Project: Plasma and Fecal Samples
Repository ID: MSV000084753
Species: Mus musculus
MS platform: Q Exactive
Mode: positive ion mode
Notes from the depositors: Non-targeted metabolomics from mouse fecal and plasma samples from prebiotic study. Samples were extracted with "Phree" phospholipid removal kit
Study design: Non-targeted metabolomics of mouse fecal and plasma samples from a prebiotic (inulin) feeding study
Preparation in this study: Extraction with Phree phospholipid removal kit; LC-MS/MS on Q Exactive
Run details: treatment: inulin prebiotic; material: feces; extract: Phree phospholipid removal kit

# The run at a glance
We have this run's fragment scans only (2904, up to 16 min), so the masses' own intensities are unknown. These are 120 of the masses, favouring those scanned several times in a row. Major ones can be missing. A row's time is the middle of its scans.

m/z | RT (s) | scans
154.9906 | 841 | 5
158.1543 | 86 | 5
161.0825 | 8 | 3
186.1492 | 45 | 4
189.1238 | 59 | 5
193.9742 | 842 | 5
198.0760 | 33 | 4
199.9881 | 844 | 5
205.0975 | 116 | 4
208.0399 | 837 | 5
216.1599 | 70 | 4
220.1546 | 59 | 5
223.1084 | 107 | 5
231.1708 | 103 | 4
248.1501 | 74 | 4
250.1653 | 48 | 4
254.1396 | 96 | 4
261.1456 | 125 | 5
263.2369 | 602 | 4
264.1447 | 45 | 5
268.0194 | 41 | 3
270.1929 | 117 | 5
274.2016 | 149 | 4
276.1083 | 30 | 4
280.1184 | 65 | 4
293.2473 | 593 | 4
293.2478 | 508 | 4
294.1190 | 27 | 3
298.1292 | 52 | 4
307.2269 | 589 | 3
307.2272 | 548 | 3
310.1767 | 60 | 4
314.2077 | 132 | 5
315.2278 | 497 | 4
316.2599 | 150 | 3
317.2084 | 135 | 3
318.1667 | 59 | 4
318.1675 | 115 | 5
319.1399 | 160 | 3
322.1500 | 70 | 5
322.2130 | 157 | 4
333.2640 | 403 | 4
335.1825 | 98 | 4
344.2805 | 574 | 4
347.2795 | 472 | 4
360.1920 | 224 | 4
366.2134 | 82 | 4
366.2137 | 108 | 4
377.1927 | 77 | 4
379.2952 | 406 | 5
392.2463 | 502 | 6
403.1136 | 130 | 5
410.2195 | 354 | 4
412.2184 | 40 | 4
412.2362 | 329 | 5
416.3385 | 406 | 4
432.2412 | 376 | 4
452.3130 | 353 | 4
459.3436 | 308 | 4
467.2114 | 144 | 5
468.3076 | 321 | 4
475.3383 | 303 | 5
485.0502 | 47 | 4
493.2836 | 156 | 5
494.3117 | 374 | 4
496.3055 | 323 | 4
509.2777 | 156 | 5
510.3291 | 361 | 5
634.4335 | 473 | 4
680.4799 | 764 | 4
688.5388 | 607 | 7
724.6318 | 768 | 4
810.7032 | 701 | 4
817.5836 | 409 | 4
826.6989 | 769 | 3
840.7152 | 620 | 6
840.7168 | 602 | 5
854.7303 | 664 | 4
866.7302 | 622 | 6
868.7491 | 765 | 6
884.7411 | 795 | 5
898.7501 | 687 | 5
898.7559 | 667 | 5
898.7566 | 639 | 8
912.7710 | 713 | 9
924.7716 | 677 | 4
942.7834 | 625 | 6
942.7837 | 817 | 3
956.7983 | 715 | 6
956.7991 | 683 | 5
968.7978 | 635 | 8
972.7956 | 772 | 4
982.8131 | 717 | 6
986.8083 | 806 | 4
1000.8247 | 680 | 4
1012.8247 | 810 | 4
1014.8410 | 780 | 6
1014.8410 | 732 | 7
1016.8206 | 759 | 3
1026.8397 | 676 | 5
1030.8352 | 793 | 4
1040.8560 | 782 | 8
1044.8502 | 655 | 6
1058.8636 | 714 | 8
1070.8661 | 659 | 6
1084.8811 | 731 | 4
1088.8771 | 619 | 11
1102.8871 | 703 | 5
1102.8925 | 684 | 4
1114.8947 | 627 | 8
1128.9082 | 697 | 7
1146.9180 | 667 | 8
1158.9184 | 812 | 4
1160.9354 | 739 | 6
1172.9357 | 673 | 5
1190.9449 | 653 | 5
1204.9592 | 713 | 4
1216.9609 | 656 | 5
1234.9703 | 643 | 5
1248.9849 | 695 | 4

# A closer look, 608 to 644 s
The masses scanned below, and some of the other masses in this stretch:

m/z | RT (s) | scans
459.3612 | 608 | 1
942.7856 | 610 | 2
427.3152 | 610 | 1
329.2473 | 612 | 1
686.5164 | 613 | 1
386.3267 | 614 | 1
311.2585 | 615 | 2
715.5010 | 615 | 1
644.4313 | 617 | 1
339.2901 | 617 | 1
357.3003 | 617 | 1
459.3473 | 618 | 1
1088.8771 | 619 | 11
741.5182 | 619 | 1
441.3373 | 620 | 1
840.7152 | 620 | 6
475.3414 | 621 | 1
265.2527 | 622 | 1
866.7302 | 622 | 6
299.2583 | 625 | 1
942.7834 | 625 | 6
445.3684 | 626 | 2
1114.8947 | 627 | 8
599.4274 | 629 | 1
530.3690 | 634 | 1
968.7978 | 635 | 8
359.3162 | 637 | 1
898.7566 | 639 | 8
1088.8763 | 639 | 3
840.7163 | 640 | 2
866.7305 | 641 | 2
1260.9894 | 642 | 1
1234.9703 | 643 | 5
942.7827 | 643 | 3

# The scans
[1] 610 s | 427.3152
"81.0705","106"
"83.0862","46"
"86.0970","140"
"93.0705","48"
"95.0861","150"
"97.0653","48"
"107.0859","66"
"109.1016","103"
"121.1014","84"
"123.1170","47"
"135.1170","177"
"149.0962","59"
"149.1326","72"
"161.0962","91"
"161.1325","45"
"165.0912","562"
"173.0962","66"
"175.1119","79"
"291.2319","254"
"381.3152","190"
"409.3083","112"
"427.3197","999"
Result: By mass alone: 161.1325 C12H17+, 149.1326 C11H17+, 135.1170 C10H15+, 123.1170 C9H15+, 121.1014 C9H13+, 109.1016 C8H13+, 107.0859 C8H11+, 97.0653 C6H9O+, 95.0861 C7H11+, 93.0705 C7H9+, 86.0970 C5H12N+, 83.0862 C6H11+, 81.0705 C6H9+. Formula: undetermined. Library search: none.

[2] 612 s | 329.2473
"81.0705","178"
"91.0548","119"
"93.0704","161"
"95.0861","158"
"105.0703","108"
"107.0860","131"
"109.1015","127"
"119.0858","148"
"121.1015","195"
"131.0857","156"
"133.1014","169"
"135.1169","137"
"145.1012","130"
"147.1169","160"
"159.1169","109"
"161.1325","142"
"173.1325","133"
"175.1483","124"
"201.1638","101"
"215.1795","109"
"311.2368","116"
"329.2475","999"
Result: Composition C22H33O2+; not identified further. Confidence 1.00. Class: Fatty Acyls.
Peaks:
329.2475: C22H33O2+ (precursor)
311.2368: C22H31O+ (H2O lost)
215.1795: C16H23+ (C6H10O2 lost)
201.1638: C15H21+ (C7H12O2 lost)
175.1483: C13H19+ (C9H14O2 lost)
173.1325: C13H17+ (C9H16O2 lost)
161.1325: C12H17+ (C10H16O2 lost)
159.1169: C12H15+ (C10H18O2 lost)
147.1169: C11H15+ (C11H18O2 lost)
145.1012: C11H13+ (C11H20O2 lost)
135.1169: C10H15+ (C12H18O2 lost)
133.1014: C10H13+ (C12H20O2 lost)
131.0857: C10H11+ (C12H22O2 lost)
121.1015: C9H13+
119.0858: C9H11+
109.1015: C8H13+
107.0860: C8H11+
105.0703: C8H9+
95.0861: C7H11+
93.0704: C7H9+
91.0548: C7H7+
81.0705: C6H9+

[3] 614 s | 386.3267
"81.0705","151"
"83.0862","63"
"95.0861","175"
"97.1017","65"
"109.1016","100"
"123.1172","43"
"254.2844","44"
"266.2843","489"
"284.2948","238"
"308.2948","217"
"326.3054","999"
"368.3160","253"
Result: Composition C22H44NO4+; not identified further. Confidence 1.00. Class: Carboxylic acids and derivatives.
Peaks:
368.3160: C22H42NO3+ (H2O lost)
326.3054: C20H40NO2+ (C2H4O2 lost)
308.2948: C20H38NO+ (C2H6O3 lost)
284.2948: C18H38NO+ (C4H6O3 lost)
266.2843: C18H36N+ (C4H8O4 lost)
254.2844: C17H36N+ (C5H8O4 lost)
123.1172: C9H15+
109.1016: C8H13+
97.1017: C7H13+
95.0861: C7H11+
83.0862: C6H11+
81.0705: C6H9+

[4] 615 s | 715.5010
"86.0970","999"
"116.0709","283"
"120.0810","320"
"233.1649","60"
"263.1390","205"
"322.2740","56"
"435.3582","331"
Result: Ion C40H67N4O7+, likely [M+H]+ of C40H66N4O7; structure open. Confidence 0.94. Class: Polypeptides.
Peaks:
435.3582: C26H47N2O3+
322.2740: C20H36NO2+
263.1390: C14H19N2O3+
233.1649: C14H21N2O+
120.0810: C8H10N+
116.0709: C5H10NO2+
86.0970: C5H12N+

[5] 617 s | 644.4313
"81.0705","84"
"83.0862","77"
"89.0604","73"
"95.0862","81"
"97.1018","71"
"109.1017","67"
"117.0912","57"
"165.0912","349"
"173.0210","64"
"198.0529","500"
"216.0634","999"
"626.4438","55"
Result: By mass alone: 109.1017 C8H13+, 97.1018 C7H13+, 95.0862 C7H11+, 89.0604 C4H9O2+, 83.0862 C6H11+, 81.0705 C6H9+. Formula: undetermined. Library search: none.

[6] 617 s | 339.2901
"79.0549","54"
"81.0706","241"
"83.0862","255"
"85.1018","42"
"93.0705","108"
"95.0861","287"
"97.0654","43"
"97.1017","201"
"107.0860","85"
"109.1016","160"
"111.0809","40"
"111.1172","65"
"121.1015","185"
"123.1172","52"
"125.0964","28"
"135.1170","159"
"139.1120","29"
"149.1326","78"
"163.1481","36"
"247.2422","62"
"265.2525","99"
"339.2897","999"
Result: Composition C21H39O3+; not identified further. Confidence 1.00. Class: Glycerolipids.
Peaks:
339.2897: C21H39O3+ (precursor)
265.2525: C18H33O+ (C3H6O2 lost)
247.2422: C18H31+ (C3H8O3 lost)
163.1481: C12H19+ (C9H20O3 lost)
149.1326: C11H17+ (C10H22O3 lost)
139.1120: C9H15O+
135.1170: C10H15+
125.0964: C8H13O+
123.1172: C9H15+
121.1015: C9H13+
111.1172: C8H15+
111.0809: C7H11O+
109.1016: C8H13+
107.0860: C8H11+
97.1017: C7H13+
97.0654: C6H9O+
95.0861: C7H11+
93.0705: C7H9+
85.1018: C6H13+
83.0862: C6H11+
81.0706: C6H9+
79.0549: C6H7+

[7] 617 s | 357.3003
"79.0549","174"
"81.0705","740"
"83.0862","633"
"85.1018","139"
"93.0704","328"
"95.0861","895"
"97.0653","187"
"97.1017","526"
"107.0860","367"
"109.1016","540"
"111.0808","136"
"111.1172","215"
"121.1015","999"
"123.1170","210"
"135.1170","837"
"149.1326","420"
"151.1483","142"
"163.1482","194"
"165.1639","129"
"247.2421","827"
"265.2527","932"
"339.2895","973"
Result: [M+H]+ of MG 18:1, C21H40O4; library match, given at the level the spectrum supports. The chain is known only by its carbons and double bonds. Class: monoacylglycerol.
Peaks:
339.2895: C21H39O3+ (H2O lost)
265.2527: C18H33O+ (C3H8O3 lost)
247.2421: C18H31+
165.1639: C12H21+ (C9H20O4 lost)
163.1482: C12H19+
151.1483: C11H19+
149.1326: C11H17+
135.1170: C10H15+
123.1170: C9H15+
121.1015: C9H13+
111.1172: C8H15+
111.0808: C7H11O+
109.1016: C8H13+
107.0860: C8H11+
97.1017: C7H13+
97.0653: C6H9O+
95.0861: C7H11+
93.0704: C7H9+
85.1018: C6H13+
83.0862: C6H11+
81.0705: C6H9+

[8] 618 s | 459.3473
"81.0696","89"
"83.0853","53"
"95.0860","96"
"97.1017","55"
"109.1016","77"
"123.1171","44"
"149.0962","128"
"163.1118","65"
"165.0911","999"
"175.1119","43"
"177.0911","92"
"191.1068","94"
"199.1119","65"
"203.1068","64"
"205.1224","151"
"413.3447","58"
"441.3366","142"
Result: Composition C29H47O4+; not identified further. Confidence 1.00. Class: Prenol lipids.
Peaks:
441.3366: C29H45O3+ (H2O lost)
205.1224: C13H17O2+
203.1068: C13H15O2+
199.1119: C14H15O+
191.1068: C12H15O2+
177.0911: C11H13O2+
175.1119: C12H15O+
165.0911: C10H13O2+
163.1118: C11H15O+
149.0962: C10H13O+
123.1171: C9H15+
109.1016: C8H13+
97.1017: C7H13+
95.0860: C7H11+
83.0853: C6H11+
81.0696: C6H9+

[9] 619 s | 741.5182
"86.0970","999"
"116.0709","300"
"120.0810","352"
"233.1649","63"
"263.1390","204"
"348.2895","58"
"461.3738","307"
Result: Ion C42H69N4O7+, likely [M+H]+ of C42H68N4O7; structure open. Confidence 0.95.
Peaks:
461.3738: C28H49N2O3+
348.2895: C22H38NO2+
263.1390: C14H19N2O3+
233.1649: C14H21N2O+
120.0810: C8H10N+
116.0709: C5H10NO2+
86.0970: C5H12N+

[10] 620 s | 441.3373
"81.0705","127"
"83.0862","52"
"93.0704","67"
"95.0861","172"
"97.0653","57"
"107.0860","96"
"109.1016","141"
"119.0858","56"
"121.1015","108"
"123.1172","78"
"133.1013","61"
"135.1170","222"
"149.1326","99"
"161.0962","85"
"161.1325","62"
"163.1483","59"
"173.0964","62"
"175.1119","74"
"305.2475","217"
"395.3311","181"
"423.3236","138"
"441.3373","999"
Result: Level 3: related to the [M+H-H2O]+ ion of enoxolone, CC1(C(=O)O)CCC2(C)CCC3(C)C(=CC(=O)C4C5(C)CCC(O)C(C)(C)C5CCC43C)C2C1, with -C (-12.0000 Da). That gives C29H45O3+. The formula is firmer than the structure.
Peaks:
441.3373: C29H45O3+ (precursor)
395.3311: C28H43O+ (CH2O2 lost)
175.1119: C12H15O+
163.1483: C12H19+
161.1325: C12H17+
161.0962: C11H13O+
149.1326: C11H17+
135.1170: C10H15+
133.1013: C10H13+
123.1172: C9H15+
121.1015: C9H13+
119.0858: C9H11+
109.1016: C8H13+
107.0860: C8H11+
97.0653: C6H9O+
95.0861: C7H11+
93.0704: C7H9+
83.0862: C6H11+
81.0705: C6H9+

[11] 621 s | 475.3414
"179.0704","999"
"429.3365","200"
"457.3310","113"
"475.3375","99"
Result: Composition C29H47O5+; not identified further. Confidence 0.99.
Peaks:
475.3375: C29H47O5+ (precursor)
457.3310: C29H45O4+ (H2O lost)
429.3365: C28H45O3+ (CH2O2 lost)
179.0704: C10H11O3+

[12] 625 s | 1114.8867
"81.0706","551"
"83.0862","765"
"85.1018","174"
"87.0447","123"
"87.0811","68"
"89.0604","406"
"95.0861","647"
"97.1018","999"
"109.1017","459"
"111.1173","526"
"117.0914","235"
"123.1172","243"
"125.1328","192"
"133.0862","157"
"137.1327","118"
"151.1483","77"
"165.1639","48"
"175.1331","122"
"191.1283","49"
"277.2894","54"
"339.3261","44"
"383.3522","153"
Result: By mass alone: 151.1483 C11H19+, 137.1327 C10H17+, 125.1328 C9H17+, 123.1172 C9H15+, 117.0914 C6H13O2+, 111.1173 C8H15+, 109.1017 C8H13+, 97.1018 C7H13+, 95.0861 C7H11+, 89.0604 C4H9O2+, 87.0811 C5H11O+, 87.0447 C4H7O2+, 85.1018 C6H13+, 83.0862 C6H11+, 81.0706 C6H9+. Formula: undetermined. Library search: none.

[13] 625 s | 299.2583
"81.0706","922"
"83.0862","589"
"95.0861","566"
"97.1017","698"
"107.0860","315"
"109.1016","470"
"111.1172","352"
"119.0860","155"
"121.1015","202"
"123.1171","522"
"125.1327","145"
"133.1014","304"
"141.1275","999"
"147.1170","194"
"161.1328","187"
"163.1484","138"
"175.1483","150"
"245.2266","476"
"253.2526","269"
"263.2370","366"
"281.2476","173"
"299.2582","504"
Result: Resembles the [M+H]+ spectrum of FA 18:2 (m/z 281.2475); the precursor differs by +H2O. Ion formula C18H35O3+. Suggests water added: a hydrated form, or a less dehydrated ion of the same compound. The scaffold is a hypothesis.
Peaks:
299.2582: C18H35O3+ (precursor)
281.2476: C18H33O2+ (H2O lost)
263.2370: C18H31O+ (2 H2O lost)
245.2266: C18H29+ (3 H2O lost)
163.1484: C12H19+
161.1328: C12H17+
147.1170: C11H15+
141.1275: C9H17O+ (C9H18O2 lost)
133.1014: C10H13+
125.1327: C9H17+ (C9H18O3 lost)
123.1171: C9H15+ (C9H20O3 lost)
121.1015: C9H13+
119.0860: C9H11+
111.1172: C8H15+ (C10H20O3 lost)
109.1016: C8H13+ (C10H22O3 lost)
107.0860: C8H11+
97.1017: C7H13+
95.0861: C7H11+
83.0862: C6H11+
81.0706: C6H9+

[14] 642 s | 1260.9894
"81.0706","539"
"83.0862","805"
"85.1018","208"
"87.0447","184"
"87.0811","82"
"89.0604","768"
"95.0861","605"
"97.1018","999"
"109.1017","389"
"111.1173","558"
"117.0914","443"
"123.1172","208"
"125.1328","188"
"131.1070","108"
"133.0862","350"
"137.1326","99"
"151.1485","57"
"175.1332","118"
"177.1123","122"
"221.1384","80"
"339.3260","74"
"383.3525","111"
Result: By mass alone: 151.1485 C11H19+, 137.1326 C10H17+, 131.1070 C7H15O2+, 125.1328 C9H17+, 123.1172 C9H15+, 117.0914 C6H13O2+, 111.1173 C8H15+, 109.1017 C8H13+, 97.1018 C7H13+, 95.0861 C7H11+, 89.0604 C4H9O2+, 87.0811 C5H11O+, 87.0447 C4H7O2+, 85.1018 C6H13+, 83.0862 C6H11+, 81.0706 C6H9+. Formula: undetermined. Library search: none.

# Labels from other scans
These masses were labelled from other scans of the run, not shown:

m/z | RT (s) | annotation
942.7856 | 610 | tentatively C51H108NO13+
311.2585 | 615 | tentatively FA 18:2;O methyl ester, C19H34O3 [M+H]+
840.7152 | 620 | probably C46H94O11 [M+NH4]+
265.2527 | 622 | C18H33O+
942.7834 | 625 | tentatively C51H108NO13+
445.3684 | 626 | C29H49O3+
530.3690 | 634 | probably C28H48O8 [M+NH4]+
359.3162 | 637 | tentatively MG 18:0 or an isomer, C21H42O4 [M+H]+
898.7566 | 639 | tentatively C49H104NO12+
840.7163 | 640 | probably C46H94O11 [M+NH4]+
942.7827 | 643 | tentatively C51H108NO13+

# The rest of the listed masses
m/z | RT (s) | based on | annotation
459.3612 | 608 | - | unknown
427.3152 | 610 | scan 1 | unknown
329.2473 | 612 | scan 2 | C22H33O2+
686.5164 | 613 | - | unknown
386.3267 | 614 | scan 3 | C22H44NO4+
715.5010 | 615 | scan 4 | probably C40H66N4O7 [M+H]+
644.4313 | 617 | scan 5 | unknown
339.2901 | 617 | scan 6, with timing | probably [M+H-H2O]+ of the molecule that gives 357.3003 (putatively MG 18:1)
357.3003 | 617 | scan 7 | putatively MG 18:1, C21H40O4 [M+H]+
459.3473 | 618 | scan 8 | C29H47O4+
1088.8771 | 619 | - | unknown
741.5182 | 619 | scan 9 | probably C42H68N4O7 [M+H]+
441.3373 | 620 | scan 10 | C29H45O3+
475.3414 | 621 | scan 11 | C29H47O5+
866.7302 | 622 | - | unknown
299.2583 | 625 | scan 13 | C18H35O3+
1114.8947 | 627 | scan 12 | unknown
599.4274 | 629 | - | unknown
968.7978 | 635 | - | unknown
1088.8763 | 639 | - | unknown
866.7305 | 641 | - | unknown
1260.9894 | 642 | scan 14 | unknown
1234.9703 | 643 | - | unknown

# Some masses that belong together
- At 617 s, 2 masses probably come from one molecule, putatively MG 18:1 (C21H40O4): 357.3003 [M+H]+ and 339.2901 [M+H-H2O]+.